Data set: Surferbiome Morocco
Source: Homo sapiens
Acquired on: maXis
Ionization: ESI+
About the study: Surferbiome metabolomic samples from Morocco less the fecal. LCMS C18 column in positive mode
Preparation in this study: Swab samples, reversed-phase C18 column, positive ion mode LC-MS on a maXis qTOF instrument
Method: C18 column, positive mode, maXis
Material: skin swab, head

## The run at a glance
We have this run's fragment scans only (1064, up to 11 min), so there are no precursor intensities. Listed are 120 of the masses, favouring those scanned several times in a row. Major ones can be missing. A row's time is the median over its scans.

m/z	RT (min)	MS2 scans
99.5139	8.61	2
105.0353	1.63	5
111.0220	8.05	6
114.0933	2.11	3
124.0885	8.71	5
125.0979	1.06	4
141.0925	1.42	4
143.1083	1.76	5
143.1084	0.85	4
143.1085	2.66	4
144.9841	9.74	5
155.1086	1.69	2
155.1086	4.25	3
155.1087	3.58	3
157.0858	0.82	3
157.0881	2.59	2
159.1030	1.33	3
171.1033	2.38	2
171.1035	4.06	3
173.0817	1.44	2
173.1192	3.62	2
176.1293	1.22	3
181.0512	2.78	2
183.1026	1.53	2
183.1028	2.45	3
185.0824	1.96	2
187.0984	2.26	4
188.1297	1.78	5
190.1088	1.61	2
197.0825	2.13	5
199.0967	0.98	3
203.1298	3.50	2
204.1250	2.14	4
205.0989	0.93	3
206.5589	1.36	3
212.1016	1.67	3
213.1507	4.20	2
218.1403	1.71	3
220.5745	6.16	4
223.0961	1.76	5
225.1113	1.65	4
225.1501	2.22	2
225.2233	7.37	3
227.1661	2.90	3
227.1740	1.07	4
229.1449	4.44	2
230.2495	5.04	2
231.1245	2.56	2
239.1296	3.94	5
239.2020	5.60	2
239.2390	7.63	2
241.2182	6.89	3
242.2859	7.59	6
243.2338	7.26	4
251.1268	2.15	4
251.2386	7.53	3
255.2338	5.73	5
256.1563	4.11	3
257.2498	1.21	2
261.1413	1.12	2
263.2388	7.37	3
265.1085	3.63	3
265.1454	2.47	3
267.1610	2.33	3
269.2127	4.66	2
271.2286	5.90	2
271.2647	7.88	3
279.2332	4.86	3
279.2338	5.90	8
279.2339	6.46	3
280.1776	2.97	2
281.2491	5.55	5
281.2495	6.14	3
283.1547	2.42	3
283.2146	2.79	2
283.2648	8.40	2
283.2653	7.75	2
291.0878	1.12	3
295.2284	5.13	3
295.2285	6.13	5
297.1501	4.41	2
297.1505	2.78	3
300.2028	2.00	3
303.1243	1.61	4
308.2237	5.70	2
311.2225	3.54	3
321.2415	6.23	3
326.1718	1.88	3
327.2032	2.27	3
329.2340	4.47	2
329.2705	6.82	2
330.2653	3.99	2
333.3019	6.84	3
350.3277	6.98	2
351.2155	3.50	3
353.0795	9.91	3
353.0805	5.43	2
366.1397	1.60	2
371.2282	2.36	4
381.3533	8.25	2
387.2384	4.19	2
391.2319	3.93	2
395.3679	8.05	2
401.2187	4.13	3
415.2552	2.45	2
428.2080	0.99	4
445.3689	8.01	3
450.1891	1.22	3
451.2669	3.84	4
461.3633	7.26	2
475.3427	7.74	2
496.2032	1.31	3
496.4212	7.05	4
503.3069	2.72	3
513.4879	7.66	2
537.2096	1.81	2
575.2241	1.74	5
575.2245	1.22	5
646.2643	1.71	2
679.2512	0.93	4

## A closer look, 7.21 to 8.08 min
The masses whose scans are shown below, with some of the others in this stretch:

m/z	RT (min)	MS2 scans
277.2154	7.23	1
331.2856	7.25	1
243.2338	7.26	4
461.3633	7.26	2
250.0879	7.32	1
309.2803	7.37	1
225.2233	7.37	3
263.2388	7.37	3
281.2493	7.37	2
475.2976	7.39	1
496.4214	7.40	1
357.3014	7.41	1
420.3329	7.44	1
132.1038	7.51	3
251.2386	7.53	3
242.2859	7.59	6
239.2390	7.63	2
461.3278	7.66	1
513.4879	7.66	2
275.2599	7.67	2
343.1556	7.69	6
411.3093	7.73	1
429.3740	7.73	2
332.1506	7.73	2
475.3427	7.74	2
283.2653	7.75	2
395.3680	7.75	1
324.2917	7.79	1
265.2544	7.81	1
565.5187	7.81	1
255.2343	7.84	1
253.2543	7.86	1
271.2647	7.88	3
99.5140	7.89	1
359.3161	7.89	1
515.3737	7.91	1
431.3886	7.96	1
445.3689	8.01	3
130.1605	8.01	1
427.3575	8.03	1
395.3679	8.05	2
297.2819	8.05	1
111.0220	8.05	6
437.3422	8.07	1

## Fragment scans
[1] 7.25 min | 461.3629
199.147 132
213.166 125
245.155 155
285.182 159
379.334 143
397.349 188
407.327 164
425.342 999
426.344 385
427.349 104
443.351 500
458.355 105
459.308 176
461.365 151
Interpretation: Best ion formula, uncertain: C29H49O4+. A better scan would help confirm this.

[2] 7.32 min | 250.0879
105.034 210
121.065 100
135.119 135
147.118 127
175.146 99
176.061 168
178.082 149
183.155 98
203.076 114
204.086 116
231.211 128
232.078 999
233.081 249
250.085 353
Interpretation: Likely formula C16H11NO2 ([M+H]+, ion C16H12NO2+).
Peak assignments: 250.085 C16H12NO2+ precursor; 232.078 C16H10NO+ loss of H2O; 105.034 C7H5O+ loss of C9H7NO
Structure candidates for C16H11NO2 [M+H]+, most likely first: 2-Cyano-3,3-diphenylacrylic acid, N#CC(C(=O)O)=C(c1ccccc1)c1ccccc1, p=0.43; something else, p=0.57

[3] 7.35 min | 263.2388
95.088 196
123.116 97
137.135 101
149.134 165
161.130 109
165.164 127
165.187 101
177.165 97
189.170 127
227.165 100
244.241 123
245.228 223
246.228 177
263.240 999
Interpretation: Composition C18H31O+; not identified further.

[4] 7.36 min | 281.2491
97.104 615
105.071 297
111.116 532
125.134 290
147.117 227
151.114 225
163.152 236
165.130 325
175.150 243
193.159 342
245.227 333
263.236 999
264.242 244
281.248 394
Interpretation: Composition C18H33O2+; not identified further. Class: Fatty Acyls.
Peak assignments: 281.248 C18H33O2+ precursor; 263.236 C18H31O+ loss of H2O; 245.227 C18H29+ loss of 2 H2O; 193.159 C13H21O+ loss of C5H12O; 165.130 C11H17O+ loss of C7H16O; 151.114 C10H15O+ loss of C8H18O; 147.117 C11H15+; 125.134 C9H17+ loss of C9H16O2; 111.116 C8H15+ loss of C10H18O2; 105.071 C8H9+; 97.104 C7H13+ loss of C11H20O2

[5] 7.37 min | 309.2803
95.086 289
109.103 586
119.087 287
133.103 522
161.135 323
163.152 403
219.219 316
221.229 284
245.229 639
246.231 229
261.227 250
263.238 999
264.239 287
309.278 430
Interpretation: Likely formula C20H36O2 ([M+H]+, ion C20H37O2+).
Peak assignments: 309.278 C20H37O2+ precursor; 263.238 C18H31O+ loss of C2H6O; 245.229 C18H29+; 221.229 C16H29+ loss of C4H8O2; 161.135 C12H17+; 133.103 C10H13+; 119.087 C9H11+; 109.103 C8H13+; 95.086 C7H11+

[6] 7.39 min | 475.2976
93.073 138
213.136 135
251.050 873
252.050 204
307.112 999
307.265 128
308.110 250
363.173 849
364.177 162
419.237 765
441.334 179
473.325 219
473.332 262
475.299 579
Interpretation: [M+H]+ of C28H43O4P; best candidate, uncertain: bis(2,4-ditert-butylphenyl) hydrogen phosphate, CC(C)(C)c1ccc(OP(=O)(O)Oc2ccc(C(C)(C)C)cc2C(C)(C)C)c(C(C)(C)C)c1. A better scan would help confirm this.
Peak assignments: 475.299 C28H44O4P+ precursor; 419.237 C24H36O4P+ loss of C4H8; 363.173 C20H28O4P+ loss of C8H16; 307.112 C16H20O4P+ loss of C12H24
Structure candidates for C28H43O4P [M+H]+, most likely first: bis(2,4-ditert-butylphenyl) hydrogen phosphate, CC(C)(C)c1ccc(OP(=O)(O)Oc2ccc(C(C)(C)C)cc2C(C)(C)C)c(C(C)(C)C)c1, p=0.53; bis(3,5-ditert-butylphenyl) hydrogen phosphate, CC(C)(C)c1cc(OP(=O)(O)Oc2cc(C(C)(C)C)cc(C(C)(C)C)c2)cc(C(C)(C)C)c1, p=0.03; something else, p=0.44

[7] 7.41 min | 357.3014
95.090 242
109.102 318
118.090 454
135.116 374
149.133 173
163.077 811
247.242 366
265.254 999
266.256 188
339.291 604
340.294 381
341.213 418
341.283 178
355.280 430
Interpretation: Composition C21H41O4+; not identified further.

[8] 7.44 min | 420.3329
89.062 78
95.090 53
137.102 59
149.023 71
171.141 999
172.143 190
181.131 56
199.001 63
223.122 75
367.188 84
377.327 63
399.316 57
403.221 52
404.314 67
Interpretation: Best ion formula, uncertain: C22H46NO6+. Another ion of the same compound would help confirm this.
Peak assignments: 377.327 C21H45O5+ loss of HNCO; 171.141 C10H19O2+

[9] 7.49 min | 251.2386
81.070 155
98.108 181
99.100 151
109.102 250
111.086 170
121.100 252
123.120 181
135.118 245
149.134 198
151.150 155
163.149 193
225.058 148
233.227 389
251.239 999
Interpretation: Composition C17H31O+; not identified further.

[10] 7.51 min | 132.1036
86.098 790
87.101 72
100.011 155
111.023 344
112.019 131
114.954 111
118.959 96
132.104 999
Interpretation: Composition C6H14NO2+; not identified further. A better scan would help confirm this.

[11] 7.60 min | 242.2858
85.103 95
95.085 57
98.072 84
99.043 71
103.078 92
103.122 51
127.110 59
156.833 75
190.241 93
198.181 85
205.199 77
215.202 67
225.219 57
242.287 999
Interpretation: Best ion formula, uncertain: C16H36N+.

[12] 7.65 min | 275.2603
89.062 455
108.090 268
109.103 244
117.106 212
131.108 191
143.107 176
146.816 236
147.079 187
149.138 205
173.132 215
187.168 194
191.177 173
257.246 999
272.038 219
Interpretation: Best ion formula, uncertain: C16H35O3+. Another ion of the same compound would help confirm this.

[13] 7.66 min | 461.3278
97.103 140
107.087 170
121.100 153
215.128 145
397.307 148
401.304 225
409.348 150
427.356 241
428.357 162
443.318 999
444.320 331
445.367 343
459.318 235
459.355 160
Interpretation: Mass differences fit H2O to 443.318, C2H4O2 to 401.304. Low-mass fragments fit 107.087 C8H11+, 97.103 C7H13+.

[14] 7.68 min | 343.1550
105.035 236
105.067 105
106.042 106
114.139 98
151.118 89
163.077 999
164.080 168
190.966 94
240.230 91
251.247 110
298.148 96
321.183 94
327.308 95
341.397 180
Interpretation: [M+H]+ of C20H22O5; a weak lead is Di(propylene glycol) dibenzoate, CC(COCC(C)OC(=O)c1ccccc1)OC(=O)c1ccccc1 or something close to it.
Peak assignments: 163.077 C10H11O2+ loss of C10H12O3; 105.035 C7H5O+
Structure candidates for C20H22O5 [M+H]+, most likely first: Di(propylene glycol) dibenzoate, CC(COCC(C)OC(=O)c1ccccc1)OC(=O)c1ccccc1, p=0.43; 3-(3-benzoyloxypropoxy)propyl benzoate, O=C(OCCCOCCCOC(=O)c1ccccc1)c1ccccc1, p=0.07; 2-(2-benzoyloxypropoxy)propyl benzoate, CC(COC(=O)c1ccccc1)OCC(C)OC(=O)c1ccccc1, p=0.06; something else, p=0.44

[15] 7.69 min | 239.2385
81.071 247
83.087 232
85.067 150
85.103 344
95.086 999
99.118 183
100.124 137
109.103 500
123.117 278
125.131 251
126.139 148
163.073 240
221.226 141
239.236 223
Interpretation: Composition C16H31O+; not identified further. Class: Fatty Acyls.
Peak assignments: 221.226 C16H29+ loss of H2O; 123.117 C9H15+ loss of C7H16O; 109.103 C8H13+ loss of C8H18O; 99.118 C7H15+ loss of C9H16O; 95.086 C7H11+ loss of C9H20O; 85.103 C6H13+ loss of C10H18O; 85.067 C5H9O+ loss of C11H22; 83.087 C6H11+ loss of C10H20O; 81.071 C6H9+ loss of C10H22O

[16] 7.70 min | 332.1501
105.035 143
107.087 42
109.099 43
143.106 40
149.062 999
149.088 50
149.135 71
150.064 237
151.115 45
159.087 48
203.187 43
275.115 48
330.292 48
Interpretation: Best ion formula, uncertain: C18H22NO5+.
Peak assignments: 149.135 C11H17+ loss of C7H5NO5; 149.062 C9H9O2+ loss of C9H13NO3; 143.106 C8H15O2+ loss of C10H7NO3; 107.087 C8H11+; 105.035 C7H5O+

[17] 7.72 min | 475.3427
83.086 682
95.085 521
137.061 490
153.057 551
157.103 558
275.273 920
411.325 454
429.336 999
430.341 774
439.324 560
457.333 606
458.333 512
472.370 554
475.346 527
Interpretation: Best ion formula, uncertain: C29H47O5+.
Peak assignments: 475.346 C29H47O5+ precursor; 457.333 C29H45O4+ loss of H2O; 439.324 C29H43O3+ loss of 2 H2O; 429.336 C28H45O3+ loss of CH2O2; 275.273 C20H35+; 157.103 C12H13+; 153.057 C8H9O3+; 137.061 C8H9O2+; 95.085 C7H11+; 83.086 C6H11+

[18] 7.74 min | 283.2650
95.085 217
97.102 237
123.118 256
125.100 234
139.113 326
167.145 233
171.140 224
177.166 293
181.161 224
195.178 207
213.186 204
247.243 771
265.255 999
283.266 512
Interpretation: Composition C18H35O2+; not identified further.
Peak assignments: 283.266 C18H35O2+ precursor; 265.255 C18H33O+ loss of H2O; 247.243 C18H31+ loss of 2 H2O; 213.186 C13H25O2+ loss of C5H10; 181.161 C12H21O+ loss of C6H14O; 171.140 C10H19O2+ loss of C8H16; 167.145 C11H19O+ loss of C7H16O; 139.113 C9H15O+ loss of C9H20O; 123.118 C9H15+ loss of C9H20O2; 97.102 C7H13+ loss of C11H22O2; 95.085 C7H11+ loss of C11H24O2

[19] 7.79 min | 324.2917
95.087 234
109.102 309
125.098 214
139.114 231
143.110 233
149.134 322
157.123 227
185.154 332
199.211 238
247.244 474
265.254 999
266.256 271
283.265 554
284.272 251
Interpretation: Best ion formula, uncertain: C20H38NO2+.
Peak assignments: 283.265 C18H35O2+ loss of C2H3N; 265.254 C18H33O+ loss of C2H5NO; 247.244 C18H31+ loss of C2H7NO2; 185.154 C11H21O2+ loss of C9H17N; 157.123 C9H17O2+ loss of C11H21N; 149.134 C11H17+ loss of C9H21NO2; 139.114 C9H15O+ loss of C11H23NO; 125.098 C8H13O+ loss of C12H25NO; 109.102 C8H13+; 95.087 C7H11+

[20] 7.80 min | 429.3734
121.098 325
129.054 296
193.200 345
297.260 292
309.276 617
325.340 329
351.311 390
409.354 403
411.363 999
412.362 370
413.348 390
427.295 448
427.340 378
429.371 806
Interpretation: Best ion formula, uncertain: C29H49O2+. A better scan would help confirm this. Much of the strong signal is not assigned to this ion.

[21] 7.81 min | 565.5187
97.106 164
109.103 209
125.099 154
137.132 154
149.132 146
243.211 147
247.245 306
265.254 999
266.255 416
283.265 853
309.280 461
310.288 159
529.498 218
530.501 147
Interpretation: Best ion formula, uncertain: C36H69O4+.
Peak assignments: 529.498 C36H65O2+ loss of 2 H2O; 309.280 C20H37O2+; 283.265 C18H35O2+; 265.254 C18H33O+; 247.245 C18H31+; 243.211 C18H27+; 149.132 C11H17+; 137.132 C10H17+; 125.099 C8H13O+; 109.103 C8H13+

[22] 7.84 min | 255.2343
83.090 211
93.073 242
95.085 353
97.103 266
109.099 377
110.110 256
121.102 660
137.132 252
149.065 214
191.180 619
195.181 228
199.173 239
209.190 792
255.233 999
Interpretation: Composition C16H31O2+; not identified further.
Peak assignments: 255.233 C16H31O2+ precursor; 209.190 C14H25O+ loss of C2H6O; 199.173 C12H23O2+ loss of C4H8; 191.180 C14H23+; 137.132 C10H17+ loss of C6H14O2; 121.102 C9H13+; 97.103 C7H13+ loss of C9H18O2; 95.085 C7H11+ loss of C9H20O2

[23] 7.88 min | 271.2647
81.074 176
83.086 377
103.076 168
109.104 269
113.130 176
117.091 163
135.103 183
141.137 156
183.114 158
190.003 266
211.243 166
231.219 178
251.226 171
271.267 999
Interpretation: Best ion formula, uncertain: C17H35O2+.

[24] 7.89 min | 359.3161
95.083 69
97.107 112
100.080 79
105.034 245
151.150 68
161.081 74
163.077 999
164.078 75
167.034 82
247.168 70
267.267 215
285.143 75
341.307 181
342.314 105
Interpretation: Composition C21H43O4+; not identified further. A better scan would help confirm this. Much of the strong signal is not assigned to this ion.

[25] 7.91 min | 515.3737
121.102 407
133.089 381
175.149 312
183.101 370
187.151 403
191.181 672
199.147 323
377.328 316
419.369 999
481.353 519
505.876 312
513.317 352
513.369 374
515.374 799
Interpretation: Best ion formula, uncertain: C32H51O5+. A better scan would help confirm this.

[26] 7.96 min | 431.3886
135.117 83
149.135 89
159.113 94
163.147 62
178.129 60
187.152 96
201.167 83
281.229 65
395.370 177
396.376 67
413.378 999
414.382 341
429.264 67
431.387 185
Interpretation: Likely formula C29H50O2 ([M+H]+, ion C29H51O2+). A better scan would help confirm this.
Peak assignments: 431.387 C29H51O2+ precursor; 413.378 C29H49O+ loss of H2O; 395.370 C29H47+ loss of 2 H2O; 201.167 C15H21+; 149.135 C11H17+; 135.117 C10H15+
Structure candidates for C29H50O2 [M+H]+, most likely first: Ikshusterol, CCC(CCC(C)C1CCC2C3C(O)C=C4CC(O)CCC4(C)C3CCC12C)C(C)C, p=0.15; Stigmast-4-ene-3,6-diol, CCC(CCC(C)C1CCC2C3CC(O)C4=CC(O)CCC4(C)C3CCC12C)C(C)C, p=0.10; CCC(CCC(C)C1CCC2C3CCC4CC(O)CCC4(C)C34OC4CC12C)C(C)C, p=0.05; something else, p=0.70

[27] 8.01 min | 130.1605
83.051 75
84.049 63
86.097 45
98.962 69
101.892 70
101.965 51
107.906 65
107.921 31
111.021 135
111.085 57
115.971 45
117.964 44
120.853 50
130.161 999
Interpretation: Best ion formula, uncertain: C8H20N+. A better scan would help confirm this.

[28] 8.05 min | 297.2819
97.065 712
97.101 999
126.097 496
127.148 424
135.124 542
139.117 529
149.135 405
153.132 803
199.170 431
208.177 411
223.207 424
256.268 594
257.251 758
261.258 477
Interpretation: Best ion formula, uncertain: C19H37O2+.

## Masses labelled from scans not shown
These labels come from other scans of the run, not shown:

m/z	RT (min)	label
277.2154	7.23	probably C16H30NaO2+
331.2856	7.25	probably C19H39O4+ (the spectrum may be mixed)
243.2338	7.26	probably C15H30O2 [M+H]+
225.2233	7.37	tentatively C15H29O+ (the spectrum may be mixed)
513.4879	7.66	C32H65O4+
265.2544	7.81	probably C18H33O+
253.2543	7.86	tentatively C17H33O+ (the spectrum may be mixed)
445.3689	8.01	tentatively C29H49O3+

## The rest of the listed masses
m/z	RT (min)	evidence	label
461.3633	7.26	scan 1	tentatively C29H49O4+
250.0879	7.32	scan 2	probably C16H11NO2 [M+H]+
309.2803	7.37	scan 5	probably C20H36O2 [M+H]+
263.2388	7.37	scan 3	probably C18H31O+
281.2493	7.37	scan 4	C18H33O2+
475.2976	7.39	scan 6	tentatively bis(2,4-ditert-butylphenyl) hydrogen phosphate, C28H43O4P [M+H]+, usually a lab contaminant
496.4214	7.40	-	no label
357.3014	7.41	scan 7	probably C21H41O4+
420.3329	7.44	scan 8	tentatively C22H46NO6+
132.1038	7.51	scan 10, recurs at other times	probably C6H14NO2+ (perhaps background, or a peak's tail)
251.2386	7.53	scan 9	probably C17H31O+
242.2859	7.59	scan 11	tentatively C16H36N+
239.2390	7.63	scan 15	C16H31O+
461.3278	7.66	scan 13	no label
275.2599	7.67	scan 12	tentatively C16H35O3+
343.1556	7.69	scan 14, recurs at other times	tentatively Di(propylene glycol) dibenzoate or an isomer, C20H22O5 [M+H]+, usually a lab contaminant (perhaps background, or a peak's tail)
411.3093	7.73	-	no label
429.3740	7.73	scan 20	tentatively C29H49O2+ (the spectrum may be mixed)
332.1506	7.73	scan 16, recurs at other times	tentatively C18H22NO5+ (perhaps background, or a peak's tail)
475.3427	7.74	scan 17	tentatively C29H47O5+
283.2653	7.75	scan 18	C18H35O2+
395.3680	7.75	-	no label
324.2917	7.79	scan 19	tentatively C20H38NO2+
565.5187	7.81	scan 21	tentatively C36H69O4+
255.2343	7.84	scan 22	C16H31O2+
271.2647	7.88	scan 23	tentatively C17H35O2+
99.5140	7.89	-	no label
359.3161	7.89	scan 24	probably C21H43O4+ (the spectrum may be mixed)
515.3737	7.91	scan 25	tentatively C32H51O5+
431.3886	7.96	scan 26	probably C29H50O2 [M+H]+
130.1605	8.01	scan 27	tentatively C8H20N+
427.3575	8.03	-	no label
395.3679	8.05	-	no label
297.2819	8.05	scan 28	tentatively C19H37O2+
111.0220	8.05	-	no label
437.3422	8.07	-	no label